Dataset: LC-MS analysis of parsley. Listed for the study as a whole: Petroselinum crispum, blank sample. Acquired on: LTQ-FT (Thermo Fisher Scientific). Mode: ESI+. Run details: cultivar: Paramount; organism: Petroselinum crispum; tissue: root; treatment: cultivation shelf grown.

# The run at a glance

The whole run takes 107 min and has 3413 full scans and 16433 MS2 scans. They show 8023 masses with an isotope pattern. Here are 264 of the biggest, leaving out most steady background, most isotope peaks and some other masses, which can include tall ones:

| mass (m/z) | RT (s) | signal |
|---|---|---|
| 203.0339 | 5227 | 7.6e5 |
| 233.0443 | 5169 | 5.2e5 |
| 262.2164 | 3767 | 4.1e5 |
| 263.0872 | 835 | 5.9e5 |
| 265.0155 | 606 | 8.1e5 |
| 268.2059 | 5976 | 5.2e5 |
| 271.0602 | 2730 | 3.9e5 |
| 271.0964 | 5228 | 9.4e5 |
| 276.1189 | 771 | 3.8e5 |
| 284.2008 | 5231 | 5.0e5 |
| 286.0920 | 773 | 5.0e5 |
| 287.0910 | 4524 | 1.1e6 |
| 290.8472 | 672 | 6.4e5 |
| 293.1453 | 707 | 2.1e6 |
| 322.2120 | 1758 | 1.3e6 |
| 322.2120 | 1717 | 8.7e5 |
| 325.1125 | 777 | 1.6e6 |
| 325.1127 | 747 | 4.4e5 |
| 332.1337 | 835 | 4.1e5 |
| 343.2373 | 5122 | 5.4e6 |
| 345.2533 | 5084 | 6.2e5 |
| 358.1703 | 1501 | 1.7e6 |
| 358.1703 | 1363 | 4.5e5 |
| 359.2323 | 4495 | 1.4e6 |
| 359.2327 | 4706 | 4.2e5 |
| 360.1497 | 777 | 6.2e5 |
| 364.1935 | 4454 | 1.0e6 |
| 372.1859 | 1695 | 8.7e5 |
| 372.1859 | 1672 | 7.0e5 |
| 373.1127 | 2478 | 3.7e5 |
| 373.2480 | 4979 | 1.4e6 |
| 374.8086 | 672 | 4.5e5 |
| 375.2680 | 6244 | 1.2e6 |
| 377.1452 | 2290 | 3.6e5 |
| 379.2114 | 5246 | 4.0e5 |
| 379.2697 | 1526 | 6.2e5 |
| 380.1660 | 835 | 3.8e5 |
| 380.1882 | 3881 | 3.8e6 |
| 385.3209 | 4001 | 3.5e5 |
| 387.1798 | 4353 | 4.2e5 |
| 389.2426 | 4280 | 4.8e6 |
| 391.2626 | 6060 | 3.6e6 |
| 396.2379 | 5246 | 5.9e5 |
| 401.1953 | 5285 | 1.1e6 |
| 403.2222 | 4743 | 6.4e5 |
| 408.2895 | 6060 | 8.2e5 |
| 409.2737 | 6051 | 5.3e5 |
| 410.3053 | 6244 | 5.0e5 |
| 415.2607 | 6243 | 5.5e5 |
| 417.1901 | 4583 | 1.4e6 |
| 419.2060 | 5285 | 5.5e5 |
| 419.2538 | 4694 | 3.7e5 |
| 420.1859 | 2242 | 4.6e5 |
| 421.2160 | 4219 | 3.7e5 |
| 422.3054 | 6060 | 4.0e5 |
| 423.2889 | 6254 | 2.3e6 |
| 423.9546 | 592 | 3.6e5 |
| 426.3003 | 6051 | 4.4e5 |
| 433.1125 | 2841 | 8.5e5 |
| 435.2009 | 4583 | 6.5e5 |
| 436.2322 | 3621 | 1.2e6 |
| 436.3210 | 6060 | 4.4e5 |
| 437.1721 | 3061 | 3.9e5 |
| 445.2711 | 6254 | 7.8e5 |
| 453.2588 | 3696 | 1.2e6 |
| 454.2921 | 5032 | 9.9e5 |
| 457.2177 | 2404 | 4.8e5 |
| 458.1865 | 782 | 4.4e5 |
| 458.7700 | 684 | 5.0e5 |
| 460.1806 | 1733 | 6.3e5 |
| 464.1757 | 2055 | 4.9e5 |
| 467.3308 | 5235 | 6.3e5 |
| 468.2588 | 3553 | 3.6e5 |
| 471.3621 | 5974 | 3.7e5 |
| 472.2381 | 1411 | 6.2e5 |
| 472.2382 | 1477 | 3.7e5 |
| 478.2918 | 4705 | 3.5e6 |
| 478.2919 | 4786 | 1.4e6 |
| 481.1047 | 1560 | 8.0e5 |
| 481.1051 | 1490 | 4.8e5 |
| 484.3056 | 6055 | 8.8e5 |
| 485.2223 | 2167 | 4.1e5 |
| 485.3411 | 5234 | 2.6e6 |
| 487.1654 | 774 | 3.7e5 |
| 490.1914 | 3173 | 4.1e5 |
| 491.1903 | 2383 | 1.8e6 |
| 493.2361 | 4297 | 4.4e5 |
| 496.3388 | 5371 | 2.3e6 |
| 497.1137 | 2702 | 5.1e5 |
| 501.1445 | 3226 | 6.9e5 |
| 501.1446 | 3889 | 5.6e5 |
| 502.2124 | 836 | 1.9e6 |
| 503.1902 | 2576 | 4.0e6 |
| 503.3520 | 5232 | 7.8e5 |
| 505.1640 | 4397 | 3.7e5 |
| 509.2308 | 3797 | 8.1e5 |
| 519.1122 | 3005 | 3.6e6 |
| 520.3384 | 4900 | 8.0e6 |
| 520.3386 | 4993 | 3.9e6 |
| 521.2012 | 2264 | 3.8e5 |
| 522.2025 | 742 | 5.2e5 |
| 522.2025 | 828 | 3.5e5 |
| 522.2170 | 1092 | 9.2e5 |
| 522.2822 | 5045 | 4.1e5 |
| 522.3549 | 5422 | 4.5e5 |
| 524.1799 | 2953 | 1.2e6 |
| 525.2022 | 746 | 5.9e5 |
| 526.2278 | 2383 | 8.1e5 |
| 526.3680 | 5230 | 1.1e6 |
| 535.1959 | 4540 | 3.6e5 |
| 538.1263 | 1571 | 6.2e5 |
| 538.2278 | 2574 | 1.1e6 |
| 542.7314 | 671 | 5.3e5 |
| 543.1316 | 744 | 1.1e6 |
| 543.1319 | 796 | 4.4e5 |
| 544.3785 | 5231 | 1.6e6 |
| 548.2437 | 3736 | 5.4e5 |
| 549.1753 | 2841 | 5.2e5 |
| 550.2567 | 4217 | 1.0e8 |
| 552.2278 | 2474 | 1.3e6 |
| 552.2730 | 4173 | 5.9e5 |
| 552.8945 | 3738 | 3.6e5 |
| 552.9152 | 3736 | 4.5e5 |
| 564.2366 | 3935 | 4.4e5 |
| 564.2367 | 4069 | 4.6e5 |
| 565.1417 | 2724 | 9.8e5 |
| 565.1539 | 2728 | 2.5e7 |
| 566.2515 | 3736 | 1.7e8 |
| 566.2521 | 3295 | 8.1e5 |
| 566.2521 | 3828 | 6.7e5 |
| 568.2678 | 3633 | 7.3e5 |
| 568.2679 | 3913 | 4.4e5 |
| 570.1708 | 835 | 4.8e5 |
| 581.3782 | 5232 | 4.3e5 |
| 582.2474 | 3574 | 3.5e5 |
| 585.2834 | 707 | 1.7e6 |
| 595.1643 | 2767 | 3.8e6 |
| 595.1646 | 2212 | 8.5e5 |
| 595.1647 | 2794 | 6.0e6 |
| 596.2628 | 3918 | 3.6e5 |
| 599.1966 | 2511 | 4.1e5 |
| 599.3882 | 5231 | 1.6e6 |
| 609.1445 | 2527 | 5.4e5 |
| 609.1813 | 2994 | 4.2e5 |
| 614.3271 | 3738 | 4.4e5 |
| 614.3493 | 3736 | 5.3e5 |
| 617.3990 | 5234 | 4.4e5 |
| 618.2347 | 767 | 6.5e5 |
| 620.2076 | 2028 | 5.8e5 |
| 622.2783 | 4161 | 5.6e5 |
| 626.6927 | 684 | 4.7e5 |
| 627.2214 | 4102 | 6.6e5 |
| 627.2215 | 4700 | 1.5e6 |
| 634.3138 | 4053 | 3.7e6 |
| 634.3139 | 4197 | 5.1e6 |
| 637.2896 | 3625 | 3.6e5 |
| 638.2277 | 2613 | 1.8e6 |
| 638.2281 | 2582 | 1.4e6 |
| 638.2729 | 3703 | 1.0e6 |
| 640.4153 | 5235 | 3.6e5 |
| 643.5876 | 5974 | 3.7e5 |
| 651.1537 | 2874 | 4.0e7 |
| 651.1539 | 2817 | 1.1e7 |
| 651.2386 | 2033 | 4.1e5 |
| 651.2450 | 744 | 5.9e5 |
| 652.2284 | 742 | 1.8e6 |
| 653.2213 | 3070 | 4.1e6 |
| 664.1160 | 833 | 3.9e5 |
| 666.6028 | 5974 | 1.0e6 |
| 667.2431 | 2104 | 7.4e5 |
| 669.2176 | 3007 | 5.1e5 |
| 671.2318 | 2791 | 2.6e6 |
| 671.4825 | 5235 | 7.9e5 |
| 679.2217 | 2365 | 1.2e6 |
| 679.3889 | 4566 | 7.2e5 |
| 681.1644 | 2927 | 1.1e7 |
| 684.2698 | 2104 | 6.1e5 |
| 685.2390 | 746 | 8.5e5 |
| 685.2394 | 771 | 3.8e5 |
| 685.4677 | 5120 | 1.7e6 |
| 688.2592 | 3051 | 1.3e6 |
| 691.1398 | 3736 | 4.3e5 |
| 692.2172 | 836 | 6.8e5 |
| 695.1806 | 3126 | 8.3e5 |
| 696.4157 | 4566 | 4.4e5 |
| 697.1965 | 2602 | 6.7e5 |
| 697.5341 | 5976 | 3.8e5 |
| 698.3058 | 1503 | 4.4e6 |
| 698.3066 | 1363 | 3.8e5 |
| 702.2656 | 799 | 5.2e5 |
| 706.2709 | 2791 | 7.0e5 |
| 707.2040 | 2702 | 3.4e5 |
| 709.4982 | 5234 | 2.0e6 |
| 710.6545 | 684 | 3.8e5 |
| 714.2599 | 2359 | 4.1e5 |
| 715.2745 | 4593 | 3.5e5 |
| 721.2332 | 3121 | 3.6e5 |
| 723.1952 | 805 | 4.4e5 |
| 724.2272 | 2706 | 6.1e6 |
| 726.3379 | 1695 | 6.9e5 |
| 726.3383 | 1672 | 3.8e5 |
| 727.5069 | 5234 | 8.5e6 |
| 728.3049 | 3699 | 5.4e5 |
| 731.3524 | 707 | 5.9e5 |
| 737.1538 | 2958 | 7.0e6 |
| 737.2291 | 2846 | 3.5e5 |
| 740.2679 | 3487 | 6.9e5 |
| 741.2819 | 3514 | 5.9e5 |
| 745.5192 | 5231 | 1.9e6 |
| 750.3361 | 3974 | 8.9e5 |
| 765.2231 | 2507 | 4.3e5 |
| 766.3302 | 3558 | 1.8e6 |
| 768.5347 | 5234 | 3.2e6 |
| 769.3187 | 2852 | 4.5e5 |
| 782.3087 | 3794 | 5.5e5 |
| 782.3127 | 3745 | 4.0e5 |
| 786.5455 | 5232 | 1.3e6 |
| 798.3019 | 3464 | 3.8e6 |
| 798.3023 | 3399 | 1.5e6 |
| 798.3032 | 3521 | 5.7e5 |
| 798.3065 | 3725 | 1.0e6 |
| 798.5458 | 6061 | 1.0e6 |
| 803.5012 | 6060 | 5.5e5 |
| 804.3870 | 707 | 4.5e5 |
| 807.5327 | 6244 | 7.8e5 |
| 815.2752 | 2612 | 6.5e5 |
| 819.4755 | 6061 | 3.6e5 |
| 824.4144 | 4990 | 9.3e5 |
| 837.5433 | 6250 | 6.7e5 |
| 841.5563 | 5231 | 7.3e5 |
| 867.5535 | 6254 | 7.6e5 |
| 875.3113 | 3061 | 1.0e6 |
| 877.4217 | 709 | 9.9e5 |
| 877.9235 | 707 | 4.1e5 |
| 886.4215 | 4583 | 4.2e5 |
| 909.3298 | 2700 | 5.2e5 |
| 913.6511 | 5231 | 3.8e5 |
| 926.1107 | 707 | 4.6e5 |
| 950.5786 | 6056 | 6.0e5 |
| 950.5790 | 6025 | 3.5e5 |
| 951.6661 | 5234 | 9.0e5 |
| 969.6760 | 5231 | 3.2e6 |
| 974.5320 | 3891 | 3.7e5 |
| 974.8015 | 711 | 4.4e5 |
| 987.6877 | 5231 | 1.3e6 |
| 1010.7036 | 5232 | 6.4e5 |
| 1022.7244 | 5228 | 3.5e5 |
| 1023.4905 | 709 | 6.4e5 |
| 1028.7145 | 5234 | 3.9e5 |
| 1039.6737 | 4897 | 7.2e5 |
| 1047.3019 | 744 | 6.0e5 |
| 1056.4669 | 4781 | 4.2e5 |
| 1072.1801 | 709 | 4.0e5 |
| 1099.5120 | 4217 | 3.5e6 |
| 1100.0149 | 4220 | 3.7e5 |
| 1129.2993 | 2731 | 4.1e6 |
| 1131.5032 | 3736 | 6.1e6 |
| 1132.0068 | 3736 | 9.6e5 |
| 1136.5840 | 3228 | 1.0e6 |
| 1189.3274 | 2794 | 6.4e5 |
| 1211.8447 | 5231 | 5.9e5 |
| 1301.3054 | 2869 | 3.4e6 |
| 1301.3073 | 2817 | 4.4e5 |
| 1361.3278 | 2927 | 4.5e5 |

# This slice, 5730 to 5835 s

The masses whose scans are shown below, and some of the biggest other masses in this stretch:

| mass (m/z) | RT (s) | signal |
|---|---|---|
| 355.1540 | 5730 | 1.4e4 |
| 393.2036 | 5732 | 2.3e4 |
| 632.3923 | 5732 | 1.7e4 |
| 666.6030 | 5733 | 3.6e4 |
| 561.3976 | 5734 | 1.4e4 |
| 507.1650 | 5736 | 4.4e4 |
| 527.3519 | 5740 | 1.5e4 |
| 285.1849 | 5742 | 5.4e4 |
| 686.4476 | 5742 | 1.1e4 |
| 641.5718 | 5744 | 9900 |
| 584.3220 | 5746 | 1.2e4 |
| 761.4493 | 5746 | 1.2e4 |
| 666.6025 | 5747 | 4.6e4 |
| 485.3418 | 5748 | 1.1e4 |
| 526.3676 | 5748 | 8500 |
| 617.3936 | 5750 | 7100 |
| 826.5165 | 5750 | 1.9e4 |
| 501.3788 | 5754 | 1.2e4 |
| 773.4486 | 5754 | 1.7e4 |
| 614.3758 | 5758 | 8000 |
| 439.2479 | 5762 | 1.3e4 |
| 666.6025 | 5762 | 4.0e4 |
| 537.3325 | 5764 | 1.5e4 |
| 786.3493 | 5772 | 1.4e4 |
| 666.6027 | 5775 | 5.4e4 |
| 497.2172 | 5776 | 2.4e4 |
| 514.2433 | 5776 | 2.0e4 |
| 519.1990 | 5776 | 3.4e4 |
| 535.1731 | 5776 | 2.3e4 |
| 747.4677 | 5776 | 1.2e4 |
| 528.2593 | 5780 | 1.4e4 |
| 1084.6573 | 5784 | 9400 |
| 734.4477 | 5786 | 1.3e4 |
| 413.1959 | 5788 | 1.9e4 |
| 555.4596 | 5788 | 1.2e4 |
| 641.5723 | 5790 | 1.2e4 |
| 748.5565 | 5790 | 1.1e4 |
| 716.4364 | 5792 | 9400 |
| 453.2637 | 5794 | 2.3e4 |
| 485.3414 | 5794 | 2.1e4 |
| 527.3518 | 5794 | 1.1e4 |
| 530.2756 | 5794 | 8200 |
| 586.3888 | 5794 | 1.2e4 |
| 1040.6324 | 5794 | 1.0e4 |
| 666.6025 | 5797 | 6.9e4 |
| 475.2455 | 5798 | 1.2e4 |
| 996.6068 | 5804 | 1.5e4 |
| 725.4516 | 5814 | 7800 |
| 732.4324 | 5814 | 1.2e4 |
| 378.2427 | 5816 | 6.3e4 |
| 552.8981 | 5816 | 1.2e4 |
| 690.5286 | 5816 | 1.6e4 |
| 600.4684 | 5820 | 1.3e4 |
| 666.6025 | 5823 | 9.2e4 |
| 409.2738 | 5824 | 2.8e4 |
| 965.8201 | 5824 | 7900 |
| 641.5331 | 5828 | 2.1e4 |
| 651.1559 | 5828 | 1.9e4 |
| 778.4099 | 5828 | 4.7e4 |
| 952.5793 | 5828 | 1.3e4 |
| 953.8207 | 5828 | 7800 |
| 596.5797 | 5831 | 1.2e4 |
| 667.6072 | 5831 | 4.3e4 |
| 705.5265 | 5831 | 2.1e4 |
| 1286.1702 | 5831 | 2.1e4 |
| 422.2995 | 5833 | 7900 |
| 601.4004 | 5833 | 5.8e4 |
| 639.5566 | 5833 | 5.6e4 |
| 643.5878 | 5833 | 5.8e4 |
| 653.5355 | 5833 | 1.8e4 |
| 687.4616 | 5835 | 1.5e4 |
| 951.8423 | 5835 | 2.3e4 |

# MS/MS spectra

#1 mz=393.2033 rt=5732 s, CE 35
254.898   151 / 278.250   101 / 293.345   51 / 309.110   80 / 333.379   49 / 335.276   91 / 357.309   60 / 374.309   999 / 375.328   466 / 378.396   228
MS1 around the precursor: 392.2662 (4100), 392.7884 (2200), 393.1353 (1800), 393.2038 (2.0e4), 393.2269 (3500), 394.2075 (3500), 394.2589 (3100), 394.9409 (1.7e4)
Ion formula probably C23H30NaO4+. This ion alone may not settle the call. Much of the strong signal is not assigned to this ion.

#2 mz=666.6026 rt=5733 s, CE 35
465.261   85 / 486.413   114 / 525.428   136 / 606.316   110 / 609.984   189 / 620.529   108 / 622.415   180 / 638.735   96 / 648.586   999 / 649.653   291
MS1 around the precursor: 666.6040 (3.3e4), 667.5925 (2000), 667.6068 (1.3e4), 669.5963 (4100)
Ion formula probably C41H80NO5+.

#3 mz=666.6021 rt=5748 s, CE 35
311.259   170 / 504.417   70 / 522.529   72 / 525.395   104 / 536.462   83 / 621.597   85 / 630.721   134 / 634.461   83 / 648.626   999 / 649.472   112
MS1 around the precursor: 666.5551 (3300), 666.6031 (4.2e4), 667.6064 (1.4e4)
Ion formula probably C41H80NO5+. This scan alone may not settle the call. Much of the strong signal is not assigned to this ion.

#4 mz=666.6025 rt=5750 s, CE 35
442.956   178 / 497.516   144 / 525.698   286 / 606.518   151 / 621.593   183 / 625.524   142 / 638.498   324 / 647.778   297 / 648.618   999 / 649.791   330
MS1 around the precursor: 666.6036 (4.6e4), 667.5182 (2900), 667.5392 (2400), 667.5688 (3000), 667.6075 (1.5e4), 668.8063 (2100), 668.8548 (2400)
Ion formula probably C41H80NO5+. This scan alone may not settle the call. Much of the strong signal is not assigned to this ion.

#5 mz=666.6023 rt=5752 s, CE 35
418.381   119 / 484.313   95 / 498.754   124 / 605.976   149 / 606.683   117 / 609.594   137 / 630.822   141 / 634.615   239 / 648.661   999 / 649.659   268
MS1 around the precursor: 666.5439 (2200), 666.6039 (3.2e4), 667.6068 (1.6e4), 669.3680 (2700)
Ion formula probably C41H80NO5+. This scan alone may not settle the call. Much of the strong signal is not assigned to this ion.

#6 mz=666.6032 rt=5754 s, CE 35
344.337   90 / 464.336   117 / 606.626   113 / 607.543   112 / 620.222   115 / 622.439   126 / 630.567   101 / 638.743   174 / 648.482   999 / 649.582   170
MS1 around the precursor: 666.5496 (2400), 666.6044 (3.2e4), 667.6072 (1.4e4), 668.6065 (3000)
Ion formula probably C41H80NO5+. This scan alone may not settle the call. Much of the strong signal is not assigned to this ion.

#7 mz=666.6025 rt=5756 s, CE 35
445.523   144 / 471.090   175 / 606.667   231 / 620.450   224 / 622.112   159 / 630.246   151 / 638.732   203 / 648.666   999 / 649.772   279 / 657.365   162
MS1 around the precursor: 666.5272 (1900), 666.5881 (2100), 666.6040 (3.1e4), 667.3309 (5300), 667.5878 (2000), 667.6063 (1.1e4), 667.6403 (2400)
Ion formula probably C41H80NO5+. This scan alone may not settle the call. Much of the strong signal is not assigned to this ion.

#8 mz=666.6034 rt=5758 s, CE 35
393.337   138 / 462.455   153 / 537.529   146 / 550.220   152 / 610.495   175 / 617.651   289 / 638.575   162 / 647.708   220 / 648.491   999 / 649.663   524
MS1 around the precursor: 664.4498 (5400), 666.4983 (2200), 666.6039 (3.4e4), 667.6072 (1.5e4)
Ion formula probably C41H80NO5+. Much of the strong signal is not assigned to this ion.

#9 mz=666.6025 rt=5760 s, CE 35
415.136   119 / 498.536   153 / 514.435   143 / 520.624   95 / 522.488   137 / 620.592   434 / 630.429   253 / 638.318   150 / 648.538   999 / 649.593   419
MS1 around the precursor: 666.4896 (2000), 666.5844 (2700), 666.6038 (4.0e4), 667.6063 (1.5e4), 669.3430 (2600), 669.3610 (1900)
Ion formula probably C41H80NO5+. This scan alone may not settle the call. Much of the strong signal is not assigned to this ion.

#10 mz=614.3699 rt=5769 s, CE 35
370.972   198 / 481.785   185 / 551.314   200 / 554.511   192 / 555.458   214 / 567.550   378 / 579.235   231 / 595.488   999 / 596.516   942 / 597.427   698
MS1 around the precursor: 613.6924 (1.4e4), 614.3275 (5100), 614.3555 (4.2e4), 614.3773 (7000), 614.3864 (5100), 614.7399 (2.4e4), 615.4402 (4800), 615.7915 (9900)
Ion formula probably C36H48N5O4+. Much of the strong signal is not assigned to this ion.

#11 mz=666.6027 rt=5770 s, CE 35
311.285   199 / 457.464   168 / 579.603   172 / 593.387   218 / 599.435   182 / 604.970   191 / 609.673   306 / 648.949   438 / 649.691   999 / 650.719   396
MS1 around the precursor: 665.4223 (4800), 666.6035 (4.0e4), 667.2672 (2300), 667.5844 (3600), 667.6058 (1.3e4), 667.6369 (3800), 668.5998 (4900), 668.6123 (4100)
Ion formula probably C41H80NO5+. This scan alone may not settle the call. Much of the strong signal is not assigned to this ion.

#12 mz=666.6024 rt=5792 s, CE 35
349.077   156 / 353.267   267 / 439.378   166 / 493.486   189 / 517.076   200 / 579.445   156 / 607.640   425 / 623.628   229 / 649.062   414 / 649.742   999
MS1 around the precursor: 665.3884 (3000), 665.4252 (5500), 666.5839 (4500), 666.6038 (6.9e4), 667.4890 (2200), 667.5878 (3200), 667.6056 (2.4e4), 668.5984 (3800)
Ion formula probably C41H80NO5+. This scan alone may not settle the call. Much of the strong signal is not assigned to this ion.

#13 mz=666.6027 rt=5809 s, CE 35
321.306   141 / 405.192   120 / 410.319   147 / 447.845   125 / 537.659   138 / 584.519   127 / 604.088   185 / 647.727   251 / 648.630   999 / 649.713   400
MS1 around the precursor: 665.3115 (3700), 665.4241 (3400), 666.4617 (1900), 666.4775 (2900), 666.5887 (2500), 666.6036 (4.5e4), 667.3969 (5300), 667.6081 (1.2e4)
Ion formula probably C41H80NO5+. This scan alone may not settle the call. Much of the strong signal is not assigned to this ion.

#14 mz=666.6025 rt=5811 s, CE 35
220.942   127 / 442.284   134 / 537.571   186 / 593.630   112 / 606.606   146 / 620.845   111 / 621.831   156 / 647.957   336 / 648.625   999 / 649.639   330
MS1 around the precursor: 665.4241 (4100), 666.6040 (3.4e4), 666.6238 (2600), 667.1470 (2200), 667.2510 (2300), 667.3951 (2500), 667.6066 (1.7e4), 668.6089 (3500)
Ion formula probably C41H80NO5+. This scan alone may not settle the call. Much of the strong signal is not assigned to this ion.

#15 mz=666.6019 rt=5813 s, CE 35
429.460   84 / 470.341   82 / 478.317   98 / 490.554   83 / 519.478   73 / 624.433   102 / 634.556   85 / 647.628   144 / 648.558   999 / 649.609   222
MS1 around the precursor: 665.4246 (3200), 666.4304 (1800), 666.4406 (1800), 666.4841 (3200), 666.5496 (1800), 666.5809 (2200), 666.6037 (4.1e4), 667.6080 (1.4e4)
Ion formula probably C41H80NO5+. This scan alone may not settle the call. Much of the strong signal is not assigned to this ion.

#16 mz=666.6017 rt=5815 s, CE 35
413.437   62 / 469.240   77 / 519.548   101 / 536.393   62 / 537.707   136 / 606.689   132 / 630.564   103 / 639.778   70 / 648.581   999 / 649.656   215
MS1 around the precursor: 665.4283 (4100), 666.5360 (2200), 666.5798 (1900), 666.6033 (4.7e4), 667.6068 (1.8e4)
Ion formula probably C41H80NO5+. This scan alone may not settle the call. Much of the strong signal is not assigned to this ion.

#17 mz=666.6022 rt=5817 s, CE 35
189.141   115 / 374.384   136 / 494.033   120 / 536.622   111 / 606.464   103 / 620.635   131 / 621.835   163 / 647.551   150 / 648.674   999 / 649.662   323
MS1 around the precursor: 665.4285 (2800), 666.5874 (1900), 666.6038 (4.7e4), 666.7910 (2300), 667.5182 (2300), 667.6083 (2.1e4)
Ion formula probably C41H80NO5+. This scan alone may not settle the call. Much of the strong signal is not assigned to this ion.

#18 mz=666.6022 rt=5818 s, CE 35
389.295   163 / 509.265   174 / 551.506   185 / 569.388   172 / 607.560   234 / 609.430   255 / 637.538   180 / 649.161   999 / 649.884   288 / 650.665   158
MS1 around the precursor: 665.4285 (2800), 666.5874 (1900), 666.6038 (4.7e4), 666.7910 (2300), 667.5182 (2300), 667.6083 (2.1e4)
Ion formula probably C41H80NO5+. This scan alone may not settle the call. Much of the strong signal is not assigned to this ion.

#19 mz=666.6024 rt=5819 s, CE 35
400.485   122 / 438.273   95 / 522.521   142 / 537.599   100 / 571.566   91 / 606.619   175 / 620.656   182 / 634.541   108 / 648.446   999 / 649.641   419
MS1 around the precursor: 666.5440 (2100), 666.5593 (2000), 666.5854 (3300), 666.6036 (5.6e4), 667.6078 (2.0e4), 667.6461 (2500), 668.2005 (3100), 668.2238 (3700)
Ion formula probably C41H80NO5+. This scan alone may not settle the call. Much of the strong signal is not assigned to this ion.

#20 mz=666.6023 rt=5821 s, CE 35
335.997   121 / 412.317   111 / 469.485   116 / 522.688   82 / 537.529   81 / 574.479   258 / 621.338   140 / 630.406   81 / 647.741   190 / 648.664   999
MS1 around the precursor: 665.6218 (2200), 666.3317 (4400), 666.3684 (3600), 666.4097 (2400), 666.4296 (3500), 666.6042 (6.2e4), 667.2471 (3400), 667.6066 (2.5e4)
Ion formula probably C41H80NO5+. This scan alone may not settle the call. Much of the strong signal is not assigned to this ion.

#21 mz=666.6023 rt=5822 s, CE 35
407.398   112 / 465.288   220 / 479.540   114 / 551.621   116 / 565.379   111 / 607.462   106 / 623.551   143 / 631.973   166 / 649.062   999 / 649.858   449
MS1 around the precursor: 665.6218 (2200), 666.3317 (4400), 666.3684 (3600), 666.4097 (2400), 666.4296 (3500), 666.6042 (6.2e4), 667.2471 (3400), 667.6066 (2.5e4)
Ion formula probably C41H80NO5+. This scan alone may not settle the call. Much of the strong signal is not assigned to this ion.

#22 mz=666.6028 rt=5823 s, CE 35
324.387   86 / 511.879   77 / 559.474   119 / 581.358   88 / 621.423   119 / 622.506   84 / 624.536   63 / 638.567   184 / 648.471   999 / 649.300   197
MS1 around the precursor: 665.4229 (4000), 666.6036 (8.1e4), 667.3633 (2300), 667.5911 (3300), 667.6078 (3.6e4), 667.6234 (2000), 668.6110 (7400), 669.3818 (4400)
Ion formula probably C41H80NO5+. This scan alone may not settle the call. Much of the strong signal is not assigned to this ion.

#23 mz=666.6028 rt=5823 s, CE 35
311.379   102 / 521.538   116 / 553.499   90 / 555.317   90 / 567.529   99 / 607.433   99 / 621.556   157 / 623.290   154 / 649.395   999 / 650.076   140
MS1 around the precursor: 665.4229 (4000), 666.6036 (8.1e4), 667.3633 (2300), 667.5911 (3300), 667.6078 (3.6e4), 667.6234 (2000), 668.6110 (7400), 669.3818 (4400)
Ion formula probably C41H80NO5+. This scan alone may not settle the call. Much of the strong signal is not assigned to this ion.

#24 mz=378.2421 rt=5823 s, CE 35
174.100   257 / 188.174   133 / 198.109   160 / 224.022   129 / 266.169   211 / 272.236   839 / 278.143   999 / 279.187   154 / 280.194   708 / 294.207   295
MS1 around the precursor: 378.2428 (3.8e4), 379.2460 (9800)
Formula candidates: C17H36N3O4S+, score 0.78. If right, neutral C17H35N3O4S, [M+H]+. If C17H36N3O4S+: fragments: 294.207 C17H28NO3+, 280.194 C13H30NO3S+, 278.143 C12H24NO4S+, 266.169 C14H24N3S+.

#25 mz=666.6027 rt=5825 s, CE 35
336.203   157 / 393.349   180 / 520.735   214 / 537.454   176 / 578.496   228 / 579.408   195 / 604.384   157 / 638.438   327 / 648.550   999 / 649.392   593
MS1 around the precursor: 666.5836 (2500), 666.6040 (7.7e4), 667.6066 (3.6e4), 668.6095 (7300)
Ion formula probably C41H80NO5+. This scan alone may not settle the call. Much of the strong signal is not assigned to this ion.

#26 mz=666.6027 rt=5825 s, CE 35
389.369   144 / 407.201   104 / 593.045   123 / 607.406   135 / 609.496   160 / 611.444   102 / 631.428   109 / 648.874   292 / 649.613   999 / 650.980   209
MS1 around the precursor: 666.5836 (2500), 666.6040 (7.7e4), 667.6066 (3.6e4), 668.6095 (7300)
Ion formula probably C41H80NO5+. This scan alone may not settle the call. Much of the strong signal is not assigned to this ion.

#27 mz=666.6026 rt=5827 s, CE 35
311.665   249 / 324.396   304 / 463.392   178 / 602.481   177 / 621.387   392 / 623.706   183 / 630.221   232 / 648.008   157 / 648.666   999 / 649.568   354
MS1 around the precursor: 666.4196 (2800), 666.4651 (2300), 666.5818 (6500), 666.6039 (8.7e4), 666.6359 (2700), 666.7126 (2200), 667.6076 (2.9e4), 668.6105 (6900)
Ion formula probably C41H80NO5+. This scan alone may not settle the call. Much of the strong signal is not assigned to this ion.

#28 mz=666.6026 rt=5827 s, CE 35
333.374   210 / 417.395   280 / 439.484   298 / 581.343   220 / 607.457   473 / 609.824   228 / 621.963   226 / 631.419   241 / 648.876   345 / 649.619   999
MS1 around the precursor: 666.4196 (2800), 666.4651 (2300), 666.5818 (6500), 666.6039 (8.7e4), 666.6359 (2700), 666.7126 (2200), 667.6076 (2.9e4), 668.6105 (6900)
Ion formula probably C41H80NO5+. This scan alone may not settle the call. Much of the strong signal is not assigned to this ion.

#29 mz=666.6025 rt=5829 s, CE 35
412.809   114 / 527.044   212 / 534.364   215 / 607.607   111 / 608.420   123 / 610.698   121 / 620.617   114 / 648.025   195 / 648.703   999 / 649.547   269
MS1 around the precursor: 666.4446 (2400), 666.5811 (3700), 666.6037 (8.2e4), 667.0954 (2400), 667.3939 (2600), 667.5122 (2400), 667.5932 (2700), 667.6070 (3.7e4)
Ion formula probably C41H80NO5+. This scan alone may not settle the call. Much of the strong signal is not assigned to this ion.

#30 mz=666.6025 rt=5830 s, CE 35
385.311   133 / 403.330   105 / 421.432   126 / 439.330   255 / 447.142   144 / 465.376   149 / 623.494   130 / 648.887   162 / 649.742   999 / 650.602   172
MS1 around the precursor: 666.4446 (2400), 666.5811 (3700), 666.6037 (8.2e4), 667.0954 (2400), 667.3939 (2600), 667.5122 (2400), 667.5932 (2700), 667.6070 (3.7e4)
Ion formula probably C41H80NO5+. This scan alone may not settle the call. Much of the strong signal is not assigned to this ion.

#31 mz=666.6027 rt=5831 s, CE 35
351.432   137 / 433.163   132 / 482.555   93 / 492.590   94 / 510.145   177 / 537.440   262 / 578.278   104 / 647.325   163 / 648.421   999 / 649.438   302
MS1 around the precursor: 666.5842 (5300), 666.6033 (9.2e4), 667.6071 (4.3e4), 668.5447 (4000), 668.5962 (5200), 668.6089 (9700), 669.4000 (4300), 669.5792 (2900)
Ion formula probably C41H80NO5+. This scan alone may not settle the call. Much of the strong signal is not assigned to this ion.

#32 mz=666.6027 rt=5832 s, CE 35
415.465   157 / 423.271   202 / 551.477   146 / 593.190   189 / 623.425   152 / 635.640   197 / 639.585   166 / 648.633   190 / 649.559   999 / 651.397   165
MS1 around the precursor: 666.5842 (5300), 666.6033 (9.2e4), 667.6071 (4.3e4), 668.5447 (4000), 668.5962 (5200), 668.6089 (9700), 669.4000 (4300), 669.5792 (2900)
Ion formula probably C41H80NO5+. This scan alone may not settle the call. Much of the strong signal is not assigned to this ion.

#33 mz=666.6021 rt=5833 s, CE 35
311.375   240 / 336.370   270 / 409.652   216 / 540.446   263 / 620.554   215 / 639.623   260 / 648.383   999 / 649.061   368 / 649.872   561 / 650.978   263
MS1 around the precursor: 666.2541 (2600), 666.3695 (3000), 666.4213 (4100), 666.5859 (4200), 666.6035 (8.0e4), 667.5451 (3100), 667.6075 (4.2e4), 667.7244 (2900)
Ion formula probably C41H80NO5+. This scan alone may not settle the call. Much of the strong signal is not assigned to this ion.

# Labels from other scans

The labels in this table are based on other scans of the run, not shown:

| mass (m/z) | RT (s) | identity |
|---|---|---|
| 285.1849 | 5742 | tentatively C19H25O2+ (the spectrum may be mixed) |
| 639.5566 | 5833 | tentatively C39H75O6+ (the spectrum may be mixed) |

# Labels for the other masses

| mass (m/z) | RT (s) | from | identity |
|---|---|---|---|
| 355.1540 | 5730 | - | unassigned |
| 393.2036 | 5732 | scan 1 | tentatively C23H30NaO4+ (the spectrum may be mixed) |
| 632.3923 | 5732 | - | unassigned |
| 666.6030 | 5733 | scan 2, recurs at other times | tentatively C41H80NO5+ (perhaps background, or a peak's tail) |
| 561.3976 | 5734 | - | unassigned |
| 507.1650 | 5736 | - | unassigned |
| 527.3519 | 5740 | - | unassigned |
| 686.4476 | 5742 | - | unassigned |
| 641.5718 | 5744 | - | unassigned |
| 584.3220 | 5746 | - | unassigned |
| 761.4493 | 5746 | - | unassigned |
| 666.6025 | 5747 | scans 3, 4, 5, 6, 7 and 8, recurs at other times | tentatively C41H80NO5+ (the spectrum may be mixed) (perhaps background, or a peak's tail) |
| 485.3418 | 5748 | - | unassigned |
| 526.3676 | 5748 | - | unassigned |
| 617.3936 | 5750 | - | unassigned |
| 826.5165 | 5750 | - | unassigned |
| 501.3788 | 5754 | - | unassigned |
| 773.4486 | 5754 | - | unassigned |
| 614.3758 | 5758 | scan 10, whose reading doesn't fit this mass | unassigned |
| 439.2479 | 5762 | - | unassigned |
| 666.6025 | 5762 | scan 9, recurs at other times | tentatively C41H80NO5+ (the spectrum may be mixed) (perhaps background, or a peak's tail) |
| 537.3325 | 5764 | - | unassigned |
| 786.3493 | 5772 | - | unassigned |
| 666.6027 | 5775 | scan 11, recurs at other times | tentatively C41H80NO5+ (the spectrum may be mixed) (perhaps background, or a peak's tail) |
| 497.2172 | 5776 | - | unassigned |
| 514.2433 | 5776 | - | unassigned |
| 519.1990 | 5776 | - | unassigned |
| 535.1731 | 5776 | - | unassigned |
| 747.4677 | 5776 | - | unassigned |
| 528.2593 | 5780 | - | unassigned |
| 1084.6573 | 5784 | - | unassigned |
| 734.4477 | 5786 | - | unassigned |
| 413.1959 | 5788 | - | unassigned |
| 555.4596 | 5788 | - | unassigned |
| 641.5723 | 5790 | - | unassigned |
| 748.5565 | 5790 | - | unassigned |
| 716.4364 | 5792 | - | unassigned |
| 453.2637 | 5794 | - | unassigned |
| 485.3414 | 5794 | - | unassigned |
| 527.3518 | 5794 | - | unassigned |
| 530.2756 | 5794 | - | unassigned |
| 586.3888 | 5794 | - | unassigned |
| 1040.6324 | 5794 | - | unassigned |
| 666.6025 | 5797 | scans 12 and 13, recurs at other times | tentatively C41H80NO5+ (the spectrum may be mixed) (perhaps background, or a peak's tail) |
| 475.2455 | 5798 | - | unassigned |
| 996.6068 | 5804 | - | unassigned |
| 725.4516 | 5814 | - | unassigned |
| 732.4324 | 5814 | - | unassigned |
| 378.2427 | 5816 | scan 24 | unassigned |
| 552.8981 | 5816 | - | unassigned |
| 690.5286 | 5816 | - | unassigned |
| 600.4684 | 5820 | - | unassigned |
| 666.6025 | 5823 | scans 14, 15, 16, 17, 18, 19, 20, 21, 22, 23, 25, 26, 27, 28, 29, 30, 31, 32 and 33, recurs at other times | tentatively C41H80NO5+ (the spectrum may be mixed) (perhaps background, or a peak's tail) |
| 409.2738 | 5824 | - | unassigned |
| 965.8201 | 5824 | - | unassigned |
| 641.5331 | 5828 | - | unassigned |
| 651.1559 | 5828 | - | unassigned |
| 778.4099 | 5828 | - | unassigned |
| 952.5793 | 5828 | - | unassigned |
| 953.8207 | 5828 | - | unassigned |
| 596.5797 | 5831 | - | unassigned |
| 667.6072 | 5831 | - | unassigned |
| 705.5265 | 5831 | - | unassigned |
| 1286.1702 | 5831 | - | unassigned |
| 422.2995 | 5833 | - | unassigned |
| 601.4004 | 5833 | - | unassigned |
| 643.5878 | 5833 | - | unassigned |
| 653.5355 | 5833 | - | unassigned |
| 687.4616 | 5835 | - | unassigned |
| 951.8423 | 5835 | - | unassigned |